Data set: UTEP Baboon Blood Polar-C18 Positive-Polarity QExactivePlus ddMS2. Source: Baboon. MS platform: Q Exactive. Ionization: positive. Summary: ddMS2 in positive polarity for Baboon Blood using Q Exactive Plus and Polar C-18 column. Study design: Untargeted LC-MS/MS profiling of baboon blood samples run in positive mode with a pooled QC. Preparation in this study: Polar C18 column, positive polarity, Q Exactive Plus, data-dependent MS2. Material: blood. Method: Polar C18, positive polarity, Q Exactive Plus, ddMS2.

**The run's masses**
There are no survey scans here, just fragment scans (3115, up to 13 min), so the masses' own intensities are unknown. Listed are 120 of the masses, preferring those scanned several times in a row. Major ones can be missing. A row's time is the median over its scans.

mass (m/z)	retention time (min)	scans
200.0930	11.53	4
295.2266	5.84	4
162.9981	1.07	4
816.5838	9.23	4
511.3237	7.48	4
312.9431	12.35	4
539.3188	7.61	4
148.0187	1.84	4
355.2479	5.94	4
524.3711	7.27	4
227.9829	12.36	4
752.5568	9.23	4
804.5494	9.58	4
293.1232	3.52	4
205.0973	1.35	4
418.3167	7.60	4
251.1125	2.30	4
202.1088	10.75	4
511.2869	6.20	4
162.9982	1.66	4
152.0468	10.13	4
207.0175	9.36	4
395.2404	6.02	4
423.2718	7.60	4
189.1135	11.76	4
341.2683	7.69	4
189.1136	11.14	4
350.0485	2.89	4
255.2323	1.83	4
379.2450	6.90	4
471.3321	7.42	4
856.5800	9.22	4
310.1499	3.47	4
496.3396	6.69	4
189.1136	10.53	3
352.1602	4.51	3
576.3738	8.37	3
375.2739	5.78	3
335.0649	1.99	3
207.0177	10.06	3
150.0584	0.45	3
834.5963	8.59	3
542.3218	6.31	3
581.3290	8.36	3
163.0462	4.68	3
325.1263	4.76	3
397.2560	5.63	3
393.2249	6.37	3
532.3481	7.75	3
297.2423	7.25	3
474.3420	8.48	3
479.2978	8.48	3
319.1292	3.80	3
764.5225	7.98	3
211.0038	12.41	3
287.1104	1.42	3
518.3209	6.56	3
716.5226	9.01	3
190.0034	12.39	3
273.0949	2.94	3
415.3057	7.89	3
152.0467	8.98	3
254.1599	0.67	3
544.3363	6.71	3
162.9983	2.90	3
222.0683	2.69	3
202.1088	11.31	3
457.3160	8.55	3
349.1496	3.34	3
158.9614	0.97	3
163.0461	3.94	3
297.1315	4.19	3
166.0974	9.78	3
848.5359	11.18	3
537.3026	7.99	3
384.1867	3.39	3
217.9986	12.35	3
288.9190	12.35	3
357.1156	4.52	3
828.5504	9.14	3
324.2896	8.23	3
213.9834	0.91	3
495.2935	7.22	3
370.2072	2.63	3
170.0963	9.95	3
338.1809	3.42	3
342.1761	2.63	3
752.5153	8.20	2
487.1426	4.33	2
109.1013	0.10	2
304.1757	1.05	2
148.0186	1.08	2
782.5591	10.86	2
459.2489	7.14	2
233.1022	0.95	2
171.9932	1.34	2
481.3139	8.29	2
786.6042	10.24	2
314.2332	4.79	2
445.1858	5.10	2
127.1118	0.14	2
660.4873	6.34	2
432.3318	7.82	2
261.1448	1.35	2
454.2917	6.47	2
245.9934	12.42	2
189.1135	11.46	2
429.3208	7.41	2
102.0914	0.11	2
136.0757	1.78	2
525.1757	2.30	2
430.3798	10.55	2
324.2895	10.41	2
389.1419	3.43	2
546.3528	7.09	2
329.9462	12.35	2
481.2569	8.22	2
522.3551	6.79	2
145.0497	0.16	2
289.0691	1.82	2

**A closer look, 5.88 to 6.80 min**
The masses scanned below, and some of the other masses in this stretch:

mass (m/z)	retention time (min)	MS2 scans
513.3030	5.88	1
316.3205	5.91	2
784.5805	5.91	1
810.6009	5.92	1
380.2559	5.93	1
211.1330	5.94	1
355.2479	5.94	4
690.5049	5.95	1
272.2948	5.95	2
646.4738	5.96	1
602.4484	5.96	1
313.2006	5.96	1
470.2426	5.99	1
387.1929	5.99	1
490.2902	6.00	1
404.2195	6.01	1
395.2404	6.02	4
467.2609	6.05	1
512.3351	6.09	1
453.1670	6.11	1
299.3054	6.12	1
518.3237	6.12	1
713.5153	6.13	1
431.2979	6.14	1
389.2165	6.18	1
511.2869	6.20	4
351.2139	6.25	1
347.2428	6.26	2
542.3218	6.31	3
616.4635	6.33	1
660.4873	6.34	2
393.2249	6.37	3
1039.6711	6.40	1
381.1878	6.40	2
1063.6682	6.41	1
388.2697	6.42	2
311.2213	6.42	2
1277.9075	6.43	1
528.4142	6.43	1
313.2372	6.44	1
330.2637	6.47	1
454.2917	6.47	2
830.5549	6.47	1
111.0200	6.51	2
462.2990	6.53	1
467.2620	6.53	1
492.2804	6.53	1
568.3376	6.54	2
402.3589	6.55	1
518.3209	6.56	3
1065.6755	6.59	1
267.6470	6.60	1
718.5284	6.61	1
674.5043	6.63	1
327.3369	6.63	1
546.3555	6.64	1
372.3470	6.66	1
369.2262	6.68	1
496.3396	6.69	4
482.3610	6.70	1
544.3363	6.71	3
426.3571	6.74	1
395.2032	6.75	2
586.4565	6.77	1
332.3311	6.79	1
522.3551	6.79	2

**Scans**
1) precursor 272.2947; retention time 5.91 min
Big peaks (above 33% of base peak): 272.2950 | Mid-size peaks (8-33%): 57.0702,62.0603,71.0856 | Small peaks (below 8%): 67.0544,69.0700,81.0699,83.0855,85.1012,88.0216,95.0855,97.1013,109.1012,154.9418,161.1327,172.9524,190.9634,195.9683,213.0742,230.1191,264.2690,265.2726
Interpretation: C17H38NO+; most likely C17H37NO as [M+H]+. No structure assigned. Confidence 0.94.
Annotated peaks: 272.2950 precursor; 109.1012 C8H13+; 95.0855 C7H11+; 85.1012 C6H13+; 83.0855 C6H11+; 81.0699 C6H9+; 71.0856 C5H11+; 69.0700 C5H9+; 67.0544 C5H7+; 62.0603 C2H8NO+; 57.0702 C4H9+

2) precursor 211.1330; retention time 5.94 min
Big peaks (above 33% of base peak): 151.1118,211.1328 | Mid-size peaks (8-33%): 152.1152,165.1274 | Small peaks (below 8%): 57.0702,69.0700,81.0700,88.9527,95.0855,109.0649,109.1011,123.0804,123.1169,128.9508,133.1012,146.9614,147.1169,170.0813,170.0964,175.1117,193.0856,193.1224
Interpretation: Ion formula C12H19O3+; adduct and structure open. Confidence 1.00.
Annotated peaks: 211.1328 precursor; 193.1224 C12H17O2+; 165.1274 C11H17O+; 151.1118 C10H15O+; 133.1012 C10H13+

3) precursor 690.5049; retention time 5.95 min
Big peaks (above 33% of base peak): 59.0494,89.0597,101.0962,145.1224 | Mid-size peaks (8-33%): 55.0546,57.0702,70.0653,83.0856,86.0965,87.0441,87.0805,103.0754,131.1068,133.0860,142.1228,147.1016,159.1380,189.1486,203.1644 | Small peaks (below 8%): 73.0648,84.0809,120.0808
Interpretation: Small ions: 159.1380 C9H19O2+, 147.1016 C7H15O3+, 145.1224 C8H17O2+, 142.1228 C8H16NO+, 133.0860 C6H13O3+, 131.1068 C7H15O2+, 120.0808 C8H10N+, 103.0754 C5H11O2+, 101.0962 C6H13O+, 89.0597 C4H9O2+, 87.0805 C5H11O+, 87.0441 C4H7O2+, 86.0965 C5H12N+, 84.0809 C5H10N+, 83.0856 C6H11+, 73.0648 C4H9O+, 70.0653 C4H8N+, 59.0494 C3H7O+, 57.0702 C4H9+, 55.0546 C4H7+. Candidate ion formulas, none certain: C37H73NO8P+, score 0.33.

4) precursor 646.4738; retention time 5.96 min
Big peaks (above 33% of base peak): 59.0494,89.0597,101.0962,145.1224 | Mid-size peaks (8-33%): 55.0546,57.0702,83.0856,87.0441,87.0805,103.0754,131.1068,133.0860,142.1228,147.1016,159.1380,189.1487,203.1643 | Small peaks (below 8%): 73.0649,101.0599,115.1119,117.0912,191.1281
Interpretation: C31H68NO12+; most likely C31H64O12 as [M+NH4]+. No structure assigned. Confidence 0.99. Class: Organooxygen compounds.
Annotated peaks: 203.1643 C11H23O3+; 191.1281 C9H19O4+; 189.1487 C10H21O3+; 159.1380 C9H19O2+; 147.1016 C7H15O3+; 145.1224 C8H17O2+; 133.0860 C6H13O3+; 131.1068 C7H15O2+; 117.0912 C6H13O2+; 115.1119 C7H15O+; 103.0754 C5H11O2+; 101.0962 C6H13O+; 101.0599 C5H9O2+; 89.0597 C4H9O2+; 87.0805 C5H11O+; 87.0441 C4H7O2+; 83.0856 C6H11+; 73.0649 C4H9O+; 59.0494 C3H7O+; 57.0702 C4H9+; 55.0546 C4H7+

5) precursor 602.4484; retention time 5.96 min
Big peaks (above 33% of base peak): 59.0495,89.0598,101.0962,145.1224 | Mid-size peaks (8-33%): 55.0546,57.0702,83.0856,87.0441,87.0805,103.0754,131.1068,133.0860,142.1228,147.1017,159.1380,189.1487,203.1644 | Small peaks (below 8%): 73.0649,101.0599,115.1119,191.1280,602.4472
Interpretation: C29H64NO11+; most likely C29H60O11 as [M+NH4]+. No structure assigned. Confidence 0.89. Class: Organooxygen compounds.
Annotated peaks: 602.4472 precursor; 203.1644 C11H23O3+; 191.1280 C9H19O4+; 189.1487 C10H21O3+; 159.1380 C9H19O2+; 147.1017 C7H15O3+; 145.1224 C8H17O2+; 133.0860 C6H13O3+; 131.1068 C7H15O2+; 115.1119 C7H15O+; 103.0754 C5H11O2+; 101.0962 C6H13O+; 101.0599 C5H9O2+; 89.0598 C4H9O2+; 87.0805 C5H11O+; 87.0441 C4H7O2+; 83.0856 C6H11+; 73.0649 C4H9O+; 59.0495 C3H7O+; 57.0702 C4H9+; 55.0546 C4H7+

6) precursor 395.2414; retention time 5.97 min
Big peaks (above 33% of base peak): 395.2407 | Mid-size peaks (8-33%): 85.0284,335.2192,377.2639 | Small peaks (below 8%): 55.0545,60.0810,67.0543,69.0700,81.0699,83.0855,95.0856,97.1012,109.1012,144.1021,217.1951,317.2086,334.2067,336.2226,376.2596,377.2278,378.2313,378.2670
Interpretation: C20H36NaO6+; most likely C20H36O6 as [M+Na]+. No structure assigned. A better scan would help confirm this. Confidence 0.86.
Annotated peaks: 395.2407 precursor; 335.2192 C18H32NaO4+; 317.2086 C18H30NaO3+; 95.0856 C7H11+; 85.0284 C4H5O2+; 81.0699 C6H9+; 69.0700 C5H9+

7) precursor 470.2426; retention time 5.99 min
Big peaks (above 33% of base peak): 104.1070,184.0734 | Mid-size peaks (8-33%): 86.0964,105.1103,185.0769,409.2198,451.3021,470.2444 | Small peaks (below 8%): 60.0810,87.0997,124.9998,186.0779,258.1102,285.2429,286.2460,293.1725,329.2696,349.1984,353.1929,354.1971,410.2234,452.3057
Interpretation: Small ions: 104.1070 C5H14NO+, 86.0964 C5H12N+, 60.0810 C3H10N+.

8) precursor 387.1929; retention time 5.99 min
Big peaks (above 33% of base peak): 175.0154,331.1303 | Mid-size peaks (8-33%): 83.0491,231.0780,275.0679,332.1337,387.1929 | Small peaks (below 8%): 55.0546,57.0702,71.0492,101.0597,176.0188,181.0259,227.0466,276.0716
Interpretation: Precursor loses C4H8 to 331.1303. Candidate ion formulas, none certain: C19H32O6P+, score 0.52; C24H28NaO3+, score 0.09. Assuming C19H32O6P+: fragments: 331.1303 C15H24O6P+, 275.0679 C11H16O6P+, 231.0780 C10H16O4P+, 175.0154 C6H8O4P+, 101.0597 C5H9O2+, 83.0491 C5H7O+, 71.0492 C4H7O+, 57.0702 C4H9+.

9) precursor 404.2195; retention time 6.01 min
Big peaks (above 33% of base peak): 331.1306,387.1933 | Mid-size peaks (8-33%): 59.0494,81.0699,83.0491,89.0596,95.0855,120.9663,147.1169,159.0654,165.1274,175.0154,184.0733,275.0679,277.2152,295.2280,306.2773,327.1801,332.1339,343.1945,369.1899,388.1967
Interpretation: Precursor loses NH3 to 387.1933. Small ions: 165.1274 C11H17O+, 159.0654 C7H11O4+, 147.1169 C11H15+, 95.0855 C7H11+, 89.0596 C4H9O2+, 83.0491 C5H7O+, 81.0699 C6H9+, 59.0494 C3H7O+. Candidate ion formulas, none certain: C24H31NNaO3+, score 0.19.

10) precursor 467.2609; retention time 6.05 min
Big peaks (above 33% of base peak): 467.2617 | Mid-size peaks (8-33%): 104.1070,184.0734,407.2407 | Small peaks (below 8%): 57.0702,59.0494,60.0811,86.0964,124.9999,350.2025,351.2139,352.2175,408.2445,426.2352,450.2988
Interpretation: Precursor loses C2H4O2 to 407.2407. Small ions: 104.1070 C5H14NO+, 86.0964 C5H12N+.

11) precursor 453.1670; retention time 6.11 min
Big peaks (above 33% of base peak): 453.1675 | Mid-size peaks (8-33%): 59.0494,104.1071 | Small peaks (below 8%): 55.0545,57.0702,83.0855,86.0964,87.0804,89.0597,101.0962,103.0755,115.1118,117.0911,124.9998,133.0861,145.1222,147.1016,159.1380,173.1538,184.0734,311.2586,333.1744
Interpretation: Small ions: 173.1538 C10H21O2+, 159.1380 C9H19O2+, 145.1222 C8H17O2+, 115.1118 C7H15O+, 104.1071 C5H14NO+, 103.0755 C5H11O2+, 101.0962 C6H13O+, 89.0597 C4H9O2+, 86.0964 C5H12N+, 59.0494 C3H7O+, 57.0702 C4H9+. Candidate ion formulas, none certain: C19H30N2NaO7S+, score 0.19.

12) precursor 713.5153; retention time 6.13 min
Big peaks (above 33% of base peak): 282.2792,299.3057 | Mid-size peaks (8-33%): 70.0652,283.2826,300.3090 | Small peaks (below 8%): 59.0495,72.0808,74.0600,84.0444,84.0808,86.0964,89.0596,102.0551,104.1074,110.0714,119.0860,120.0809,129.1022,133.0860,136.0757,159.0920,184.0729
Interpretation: Small ions: 86.0964 C5H12N+, 84.0808 C5H10N+, 70.0652 C4H8N+.

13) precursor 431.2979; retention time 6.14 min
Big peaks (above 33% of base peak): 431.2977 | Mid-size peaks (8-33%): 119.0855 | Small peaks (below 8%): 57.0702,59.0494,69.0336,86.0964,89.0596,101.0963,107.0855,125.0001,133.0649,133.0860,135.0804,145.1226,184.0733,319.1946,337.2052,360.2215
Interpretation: Small ions: 145.1226 C8H17O2+, 135.0804 C9H11O+, 133.0860 C6H13O3+, 119.0855 C9H11+, 107.0855 C8H11+, 101.0963 C6H13O+, 89.0596 C4H9O2+, 86.0964 C5H12N+, 69.0336 C4H5O+, 59.0494 C3H7O+, 57.0702 C4H9+.

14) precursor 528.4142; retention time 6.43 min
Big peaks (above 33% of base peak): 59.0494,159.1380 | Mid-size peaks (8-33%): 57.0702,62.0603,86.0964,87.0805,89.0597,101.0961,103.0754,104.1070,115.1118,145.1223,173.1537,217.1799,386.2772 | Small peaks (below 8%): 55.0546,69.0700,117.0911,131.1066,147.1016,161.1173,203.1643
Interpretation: Small ions: 173.1537 C10H21O2+, 159.1380 C9H19O2+, 145.1223 C8H17O2+, 117.0911 C6H13O2+, 115.1118 C7H15O+, 104.1070 C5H14NO+, 103.0754 C5H11O2+, 101.0961 C6H13O+, 89.0597 C4H9O2+, 87.0805 C5H11O+, 86.0964 C5H12N+, 62.0603 C2H8NO+, 59.0494 C3H7O+, 57.0702 C4H9+, 55.0546 C4H7+. Candidate ion formulas, none certain: C32H54N3O3+, score 0.37.

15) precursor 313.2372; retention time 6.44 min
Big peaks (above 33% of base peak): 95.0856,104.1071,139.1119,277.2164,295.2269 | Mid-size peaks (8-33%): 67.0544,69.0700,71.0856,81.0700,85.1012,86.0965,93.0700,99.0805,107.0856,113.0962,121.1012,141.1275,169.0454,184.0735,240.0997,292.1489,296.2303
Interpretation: Precursor loses H2O to 295.2269, 2 H2O to 277.2164. Small ions: 141.1275 C9H17O+, 139.1119 C9H15O+, 121.1012 C9H13+, 113.0962 C7H13O+, 107.0856 C8H11+, 104.1071 C5H14NO+, 99.0805 C6H11O+, 95.0856 C7H11+, 93.0700 C7H9+, 86.0965 C5H12N+, 85.1012 C6H13+, 81.0700 C6H9+, 71.0856 C5H11+, 69.0700 C5H9+, 67.0544 C5H7+.

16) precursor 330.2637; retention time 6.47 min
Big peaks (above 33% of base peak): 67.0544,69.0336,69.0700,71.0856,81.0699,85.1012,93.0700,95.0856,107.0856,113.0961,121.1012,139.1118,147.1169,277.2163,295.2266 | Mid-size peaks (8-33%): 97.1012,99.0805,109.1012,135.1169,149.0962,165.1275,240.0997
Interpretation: Tentatively CCCCCC1OC1CC1OC1CCCCCCCC(=O)O or a related isomer (C18H32O4, [M+NH4]+). Confidence 0.52.
Annotated peaks: 295.2266 C18H31O3+; 277.2163 C18H29O2+; 165.1275 C11H17O+; 149.0962 C10H13O+; 147.1169 C11H15+; 139.1118 C9H15O+; 135.1169 C10H15+; 121.1012 C9H13+; 113.0961 C7H13O+; 109.1012 C8H13+; 107.0856 C8H11+; 99.0805 C6H11O+; 97.1012 C7H13+; 95.0856 C7H11+; 93.0700 C7H9+; 85.1012 C6H13+; 81.0699 C6H9+; 71.0856 C5H11+; 69.0700 C5H9+; 69.0336 C4H5O+; 67.0544 C5H7+
Possible structures for C18H32O4 [M+NH4]+ (probability): CCCCCC1OC1CC1OC1CCCCCCCC(=O)O, p=41%; other, p=59%

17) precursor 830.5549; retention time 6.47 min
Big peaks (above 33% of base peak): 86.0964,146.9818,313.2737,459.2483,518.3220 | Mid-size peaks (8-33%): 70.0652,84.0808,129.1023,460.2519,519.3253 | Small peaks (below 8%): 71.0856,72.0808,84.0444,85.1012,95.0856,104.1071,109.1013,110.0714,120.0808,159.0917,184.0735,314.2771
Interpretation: Ion formula probably C42H82NNaO11P+. Confidence 0.59.
Annotated peaks: 518.3220 C24H50NNaO7P+; 459.2483 C21H41NaO7P+; 313.2737 C19H37O3+; 146.9818 C2H5NaO4P+; 120.0808 C8H10N+; 104.1071 C5H14NO+; 86.0964 C5H12N+; 84.0808 C5H10N+; 84.0444 C4H6NO+; 72.0808 C4H10N+; 71.0856 C5H11+; 70.0652 C4H8N+
Possible structures for C42H82NO11P [M+Na]+ (probability): CCCCCCCCCCCCCCCC(=O)OCC(COP(=O)([O-])OCC[N+](C)(C)C)OC(=O)CCCCCCCC1OOC(CCCCCCCC)O1, p=8%; other, p=92%

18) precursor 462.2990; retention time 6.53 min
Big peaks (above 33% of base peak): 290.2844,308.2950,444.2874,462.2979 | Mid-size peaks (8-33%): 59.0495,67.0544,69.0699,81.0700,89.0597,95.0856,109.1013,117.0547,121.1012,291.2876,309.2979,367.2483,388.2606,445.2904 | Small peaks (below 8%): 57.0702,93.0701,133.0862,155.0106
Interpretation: Likely the lipid LPE O-18:3 (C23H44NO6P, [M+H]+). Confidence 0.82.
Annotated peaks: 462.2979 precursor; 444.2874 C23H43NO5P+; 388.2606 C20H39NO4P+; 308.2950 C20H38NO+; 290.2844 C20H36N+; 155.0106 C3H8O5P+; 121.1012 C9H13+; 117.0547 C5H9O3+; 109.1013 C8H13+; 95.0856 C7H11+; 93.0701 C7H9+; 81.0700 C6H9+; 69.0699 C5H9+; 67.0544 C5H7+; 59.0495 C3H7O+; 57.0702 C4H9+

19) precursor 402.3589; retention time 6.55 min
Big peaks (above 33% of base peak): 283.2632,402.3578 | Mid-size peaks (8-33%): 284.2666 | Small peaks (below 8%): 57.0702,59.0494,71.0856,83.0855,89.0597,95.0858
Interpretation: [M]+ of C23H48NO4; probably 2-hexadecanoyloxyethyl-bis(2-hydroxyethyl)-methylazanium, CCCCCCCCCCCCCCCC(=O)OCC[N+](C)(CCO)CCO or a near isomer. Confidence 0.70.
Annotated peaks: 402.3578 precursor; 283.2632 C18H35O2+

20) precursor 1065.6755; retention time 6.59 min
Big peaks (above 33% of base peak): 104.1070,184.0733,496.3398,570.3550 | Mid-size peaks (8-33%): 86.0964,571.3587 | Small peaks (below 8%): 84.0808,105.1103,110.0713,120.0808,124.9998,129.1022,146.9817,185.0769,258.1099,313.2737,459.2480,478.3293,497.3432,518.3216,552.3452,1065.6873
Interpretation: Small ions: 104.1070 C5H14NO+, 86.0964 C5H12N+.

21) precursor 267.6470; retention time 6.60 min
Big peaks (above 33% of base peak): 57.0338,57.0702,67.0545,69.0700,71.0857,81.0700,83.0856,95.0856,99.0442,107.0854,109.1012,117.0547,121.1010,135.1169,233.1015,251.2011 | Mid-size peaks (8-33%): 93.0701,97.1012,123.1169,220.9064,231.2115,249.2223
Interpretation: Small ions: 67.0545 C5H7+, 57.0702 C4H9+, 57.0338 C3H5O+.

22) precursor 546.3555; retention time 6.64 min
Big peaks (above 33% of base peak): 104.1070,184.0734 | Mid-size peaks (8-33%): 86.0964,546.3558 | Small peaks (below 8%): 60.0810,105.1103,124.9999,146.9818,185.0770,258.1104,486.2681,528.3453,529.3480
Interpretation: Likely the lipid LPC 20:3 (C28H52NO7P, [M+H]+). Confidence 0.72.
Annotated peaks: 546.3558 precursor; 528.3453 C28H51NO6P+; 184.0734 C5H15NO4P+; 124.9999 C2H6O4P+; 104.1070 C5H14NO+; 86.0964 C5H12N+; 60.0810 C3H10N+

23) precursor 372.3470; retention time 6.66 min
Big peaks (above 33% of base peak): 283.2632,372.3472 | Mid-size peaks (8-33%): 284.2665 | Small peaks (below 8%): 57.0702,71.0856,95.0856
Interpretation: [M]+ of C22H46NO3; probably 2-hexadecanoyloxyethyl-(2-hydroxyethyl)-dimethylazanium, CCCCCCCCCCCCCCCC(=O)OCC[N+](C)(C)CCO or a near isomer. Confidence 0.82.
Annotated peaks: 372.3472 precursor; 283.2632 C18H35O2+

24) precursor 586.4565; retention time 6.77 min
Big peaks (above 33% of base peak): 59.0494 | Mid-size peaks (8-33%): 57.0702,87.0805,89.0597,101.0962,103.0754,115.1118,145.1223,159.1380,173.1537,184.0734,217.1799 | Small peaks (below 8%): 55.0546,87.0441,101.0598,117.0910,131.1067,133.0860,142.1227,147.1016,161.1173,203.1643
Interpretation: Small ions: 173.1537 C10H21O2+, 159.1380 C9H19O2+, 147.1016 C7H15O3+, 145.1223 C8H17O2+, 133.0860 C6H13O3+, 117.0910 C6H13O2+, 115.1118 C7H15O+, 103.0754 C5H11O2+, 101.0962 C6H13O+, 89.0597 C4H9O2+, 87.0805 C5H11O+, 59.0494 C3H7O+, 57.0702 C4H9+.

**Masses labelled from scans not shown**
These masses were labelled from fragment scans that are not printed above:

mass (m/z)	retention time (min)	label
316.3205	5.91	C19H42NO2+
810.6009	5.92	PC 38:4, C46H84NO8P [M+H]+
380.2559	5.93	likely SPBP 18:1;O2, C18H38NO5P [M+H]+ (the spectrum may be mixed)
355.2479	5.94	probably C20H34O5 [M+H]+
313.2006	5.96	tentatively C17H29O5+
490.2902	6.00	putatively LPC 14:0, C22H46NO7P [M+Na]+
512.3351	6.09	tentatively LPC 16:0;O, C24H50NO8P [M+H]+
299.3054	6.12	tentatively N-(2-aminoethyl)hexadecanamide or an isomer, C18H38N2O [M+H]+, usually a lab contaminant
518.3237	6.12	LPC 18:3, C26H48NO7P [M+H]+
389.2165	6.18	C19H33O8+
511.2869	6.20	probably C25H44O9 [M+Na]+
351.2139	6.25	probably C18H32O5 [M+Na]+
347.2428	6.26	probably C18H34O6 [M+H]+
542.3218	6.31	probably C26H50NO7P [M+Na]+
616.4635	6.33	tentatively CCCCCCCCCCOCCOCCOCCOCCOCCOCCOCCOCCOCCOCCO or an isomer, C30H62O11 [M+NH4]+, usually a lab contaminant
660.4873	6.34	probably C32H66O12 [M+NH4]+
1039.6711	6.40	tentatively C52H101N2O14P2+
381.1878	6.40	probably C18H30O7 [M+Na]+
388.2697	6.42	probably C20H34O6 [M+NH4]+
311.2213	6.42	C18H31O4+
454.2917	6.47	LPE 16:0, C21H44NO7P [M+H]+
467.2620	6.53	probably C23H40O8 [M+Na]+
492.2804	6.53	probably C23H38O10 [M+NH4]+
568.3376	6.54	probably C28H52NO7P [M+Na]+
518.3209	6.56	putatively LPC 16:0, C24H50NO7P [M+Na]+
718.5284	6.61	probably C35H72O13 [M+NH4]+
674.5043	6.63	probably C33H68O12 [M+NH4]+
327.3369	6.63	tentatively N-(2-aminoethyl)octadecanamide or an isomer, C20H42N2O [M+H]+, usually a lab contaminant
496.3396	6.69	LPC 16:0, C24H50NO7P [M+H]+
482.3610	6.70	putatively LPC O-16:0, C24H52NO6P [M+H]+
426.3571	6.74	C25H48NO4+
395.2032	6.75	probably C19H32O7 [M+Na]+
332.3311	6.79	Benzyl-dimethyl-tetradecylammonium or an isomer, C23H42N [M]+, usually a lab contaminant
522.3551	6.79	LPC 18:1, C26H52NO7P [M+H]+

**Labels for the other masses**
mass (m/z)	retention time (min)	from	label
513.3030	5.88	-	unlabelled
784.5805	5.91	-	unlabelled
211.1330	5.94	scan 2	C12H19O3+
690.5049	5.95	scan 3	unlabelled
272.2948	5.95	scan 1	probably C17H37NO [M+H]+
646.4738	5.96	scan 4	probably C31H64O12 [M+NH4]+, in a PEG-type series, so probably a contaminant
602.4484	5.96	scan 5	probably C29H60O11 [M+NH4]+, in a PEG-type series, so probably a contaminant
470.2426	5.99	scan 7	unlabelled
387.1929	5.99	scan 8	unlabelled
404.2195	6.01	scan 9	unlabelled
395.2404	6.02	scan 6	probably C20H36O6 [M+Na]+
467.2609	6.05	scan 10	unlabelled
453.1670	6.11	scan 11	unlabelled
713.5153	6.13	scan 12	unlabelled
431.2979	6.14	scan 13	unlabelled
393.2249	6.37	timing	probably [M+Na]+ of the molecule that gives 388.2697 (C20H34O6)
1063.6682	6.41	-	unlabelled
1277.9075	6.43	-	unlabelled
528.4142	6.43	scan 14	unlabelled
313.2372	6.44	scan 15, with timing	probably [M+H]+ of the molecule that gives 330.2637 (tentatively CCCCCC1OC1CC1OC1CCCCCCCC(=O)O or an isomer)
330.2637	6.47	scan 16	tentatively CCCCCC1OC1CC1OC1CCCCCCCC(=O)O or an isomer, C18H32O4 [M+NH4]+
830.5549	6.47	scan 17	tentatively C42H82NNaO11P+
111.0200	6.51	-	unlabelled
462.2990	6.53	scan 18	likely LPE O-18:3, C23H44NO6P [M+H]+
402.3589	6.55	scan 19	likely 2-hexadecanoyloxyethyl-bis(2-hydroxyethyl)-methylazanium or an isomer, C23H48NO4 [M]+, usually a lab contaminant
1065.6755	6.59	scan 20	unlabelled
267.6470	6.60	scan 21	unlabelled
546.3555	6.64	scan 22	likely LPC 20:3, C28H52NO7P [M+H]+
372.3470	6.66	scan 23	likely 2-hexadecanoyloxyethyl-(2-hydroxyethyl)-dimethylazanium or an isomer, C22H46NO3 [M]+
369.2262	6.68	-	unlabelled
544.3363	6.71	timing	probably [M+Na]+ of the molecule that gives 522.3551 (LPC 18:1)
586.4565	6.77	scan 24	unlabelled

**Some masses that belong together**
- At 6.42 min, 2 masses probably come from one molecule, C20H34O6: 388.2697 [M+NH4]+ and 393.2249 [M+Na]+.
- At 6.47 min, 2 masses probably come from one molecule, tentatively CCCCCC1OC1CC1OC1CCCCCCCC(=O)O or an isomer (C18H32O4): 330.2637 [M+NH4]+ and 313.2372 [M+H]+.
- At 6.79 min, 2 masses probably come from one molecule, LPC 18:1 (C26H52NO7P): 522.3551 [M+H]+ and 544.3363 [M+Na]+.